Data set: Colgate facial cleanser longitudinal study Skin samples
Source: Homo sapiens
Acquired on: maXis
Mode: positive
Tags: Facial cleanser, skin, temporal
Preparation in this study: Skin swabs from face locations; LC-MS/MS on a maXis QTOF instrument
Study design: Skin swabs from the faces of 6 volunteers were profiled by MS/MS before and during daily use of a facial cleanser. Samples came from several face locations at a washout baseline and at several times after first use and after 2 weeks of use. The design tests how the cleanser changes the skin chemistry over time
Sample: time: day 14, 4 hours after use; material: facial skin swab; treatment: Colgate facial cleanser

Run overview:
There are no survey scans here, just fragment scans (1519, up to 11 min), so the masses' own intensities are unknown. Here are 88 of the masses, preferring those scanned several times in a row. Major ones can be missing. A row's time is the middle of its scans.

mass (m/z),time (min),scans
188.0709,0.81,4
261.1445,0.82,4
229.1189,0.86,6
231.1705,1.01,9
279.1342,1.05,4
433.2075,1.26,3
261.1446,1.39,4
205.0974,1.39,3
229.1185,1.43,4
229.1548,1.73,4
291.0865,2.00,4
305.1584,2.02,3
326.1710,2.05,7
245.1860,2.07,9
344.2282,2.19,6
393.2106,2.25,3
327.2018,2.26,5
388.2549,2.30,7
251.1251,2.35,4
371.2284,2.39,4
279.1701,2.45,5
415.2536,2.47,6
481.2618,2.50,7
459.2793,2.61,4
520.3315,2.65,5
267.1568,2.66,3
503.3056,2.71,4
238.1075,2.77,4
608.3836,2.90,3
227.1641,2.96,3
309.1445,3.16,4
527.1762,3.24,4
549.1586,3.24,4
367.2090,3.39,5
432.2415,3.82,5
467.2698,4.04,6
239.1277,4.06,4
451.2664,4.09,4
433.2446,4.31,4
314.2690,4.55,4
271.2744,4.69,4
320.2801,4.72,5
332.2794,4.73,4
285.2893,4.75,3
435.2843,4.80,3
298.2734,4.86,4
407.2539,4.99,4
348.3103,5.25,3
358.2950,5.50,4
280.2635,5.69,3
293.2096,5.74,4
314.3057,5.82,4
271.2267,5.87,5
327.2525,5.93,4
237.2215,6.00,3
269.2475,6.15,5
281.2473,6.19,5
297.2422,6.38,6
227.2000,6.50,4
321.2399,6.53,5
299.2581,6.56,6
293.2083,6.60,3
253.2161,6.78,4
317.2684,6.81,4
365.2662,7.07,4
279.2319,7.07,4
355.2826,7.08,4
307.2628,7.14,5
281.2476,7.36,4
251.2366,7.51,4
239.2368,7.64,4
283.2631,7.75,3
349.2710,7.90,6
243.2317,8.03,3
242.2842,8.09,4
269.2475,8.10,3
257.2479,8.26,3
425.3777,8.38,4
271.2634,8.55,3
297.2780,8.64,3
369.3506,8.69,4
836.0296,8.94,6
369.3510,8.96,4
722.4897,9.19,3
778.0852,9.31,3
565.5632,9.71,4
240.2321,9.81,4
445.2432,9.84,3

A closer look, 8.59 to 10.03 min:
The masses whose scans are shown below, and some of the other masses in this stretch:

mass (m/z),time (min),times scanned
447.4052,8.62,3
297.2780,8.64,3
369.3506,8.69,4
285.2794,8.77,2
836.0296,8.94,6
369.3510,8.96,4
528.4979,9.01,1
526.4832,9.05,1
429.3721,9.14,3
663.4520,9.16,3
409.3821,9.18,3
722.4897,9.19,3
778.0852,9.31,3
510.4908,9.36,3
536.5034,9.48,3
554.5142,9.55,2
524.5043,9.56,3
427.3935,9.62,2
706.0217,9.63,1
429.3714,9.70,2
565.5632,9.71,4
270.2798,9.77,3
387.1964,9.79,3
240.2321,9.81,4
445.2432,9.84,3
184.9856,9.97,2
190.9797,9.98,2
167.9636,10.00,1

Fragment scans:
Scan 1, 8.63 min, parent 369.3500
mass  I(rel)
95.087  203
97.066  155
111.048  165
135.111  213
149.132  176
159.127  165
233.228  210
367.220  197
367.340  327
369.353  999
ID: Composition C27H45+; not identified further. This scan alone may not settle the call. Much of the strong signal is not assigned to this ion.

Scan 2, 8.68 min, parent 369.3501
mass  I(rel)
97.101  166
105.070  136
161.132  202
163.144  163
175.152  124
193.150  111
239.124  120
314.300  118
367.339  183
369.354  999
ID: Composition C27H45+; not identified further. This scan alone may not settle the call.

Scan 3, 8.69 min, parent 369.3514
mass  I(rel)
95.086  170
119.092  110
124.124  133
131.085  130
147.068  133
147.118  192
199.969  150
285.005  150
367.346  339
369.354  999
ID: Tentative composition C27H45+. This scan alone may not settle the call.

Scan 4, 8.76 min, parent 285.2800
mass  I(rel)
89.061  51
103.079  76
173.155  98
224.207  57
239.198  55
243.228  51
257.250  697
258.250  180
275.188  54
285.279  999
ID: Composition C18H37O2+; not identified further. This scan alone may not settle the call.

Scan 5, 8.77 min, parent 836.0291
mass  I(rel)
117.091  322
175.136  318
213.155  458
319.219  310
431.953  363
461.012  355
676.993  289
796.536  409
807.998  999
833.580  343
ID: Mass differences fit C2H4 to 807.998.

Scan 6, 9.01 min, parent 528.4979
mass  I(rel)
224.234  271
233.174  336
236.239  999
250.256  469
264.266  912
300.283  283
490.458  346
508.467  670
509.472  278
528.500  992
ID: Composition C32H66NO4+; not identified further.

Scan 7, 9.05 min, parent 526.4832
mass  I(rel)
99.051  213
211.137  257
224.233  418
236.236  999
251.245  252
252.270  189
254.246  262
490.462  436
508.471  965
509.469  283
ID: Composition C32H64NO4+; not identified further. Likely class: Sphingolipids.
Fragment ions:
236.236: C16H30N+
252.270: C17H34N+
254.246: C16H32NO+
490.462: C32H60NO2+ (loss of 2 H2O)
508.471: C32H62NO3+ (loss of H2O)

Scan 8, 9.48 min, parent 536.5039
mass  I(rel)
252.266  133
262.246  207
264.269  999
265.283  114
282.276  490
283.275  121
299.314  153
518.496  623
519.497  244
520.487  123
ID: ceramide; Cer 18:1;O2/16:1; C34H65NO3; [M+H]+.
Fragment ions:
252.266: C17H34N+
264.269: C18H34N+
518.496: C34H64NO2+ (loss of H2O)

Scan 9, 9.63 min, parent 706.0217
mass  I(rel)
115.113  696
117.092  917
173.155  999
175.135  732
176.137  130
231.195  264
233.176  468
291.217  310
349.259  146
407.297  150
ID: Low-mass fragments fit 173.155 C10H21O2+, 117.092 C6H13O2+, 115.113 C7H15O+.

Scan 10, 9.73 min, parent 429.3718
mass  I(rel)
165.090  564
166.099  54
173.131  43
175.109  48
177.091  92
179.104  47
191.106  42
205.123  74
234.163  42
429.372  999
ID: Composition C29H49O2+; not identified further.
Fragment ions:
165.090: C10H13O2+
173.131: C13H17+
177.091: C11H13O2+
191.106: C12H15O2+
205.123: C13H17O2+
429.372: precursor

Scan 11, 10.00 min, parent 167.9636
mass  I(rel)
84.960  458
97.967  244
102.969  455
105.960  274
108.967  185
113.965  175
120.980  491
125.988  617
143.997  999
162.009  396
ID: Likely inorganic or metal-containing ion.

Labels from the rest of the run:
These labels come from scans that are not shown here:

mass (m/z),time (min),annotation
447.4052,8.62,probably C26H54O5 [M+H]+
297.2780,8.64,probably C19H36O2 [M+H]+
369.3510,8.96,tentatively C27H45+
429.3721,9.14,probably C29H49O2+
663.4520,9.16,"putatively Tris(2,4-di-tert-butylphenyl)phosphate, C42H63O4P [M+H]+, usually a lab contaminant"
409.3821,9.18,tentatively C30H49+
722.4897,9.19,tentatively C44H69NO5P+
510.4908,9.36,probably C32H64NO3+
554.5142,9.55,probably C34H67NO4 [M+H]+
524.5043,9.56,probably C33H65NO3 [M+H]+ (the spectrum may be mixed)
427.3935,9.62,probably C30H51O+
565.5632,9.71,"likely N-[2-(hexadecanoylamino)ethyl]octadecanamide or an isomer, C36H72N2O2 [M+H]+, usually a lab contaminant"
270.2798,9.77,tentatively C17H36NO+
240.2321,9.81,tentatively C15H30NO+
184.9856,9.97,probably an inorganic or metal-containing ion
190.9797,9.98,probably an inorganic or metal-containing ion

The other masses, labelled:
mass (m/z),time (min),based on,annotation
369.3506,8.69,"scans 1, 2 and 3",probably C27H45+ (the spectrum may be mixed)
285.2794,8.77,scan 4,probably C18H37O2+
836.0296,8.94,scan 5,unknown
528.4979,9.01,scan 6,probably C32H66NO4+
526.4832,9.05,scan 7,C32H64NO4+
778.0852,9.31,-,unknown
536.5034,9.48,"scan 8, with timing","Cer 18:1;O2/16:1, C34H65NO3 [M+H]+, though it may just be [M+H-H2O]+ of the molecule that gives 554.5142 (C34H67NO4)"
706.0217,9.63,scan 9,unknown
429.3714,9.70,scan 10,C29H49O2+
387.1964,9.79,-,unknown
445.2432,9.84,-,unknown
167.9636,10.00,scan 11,probably an inorganic or metal-containing ion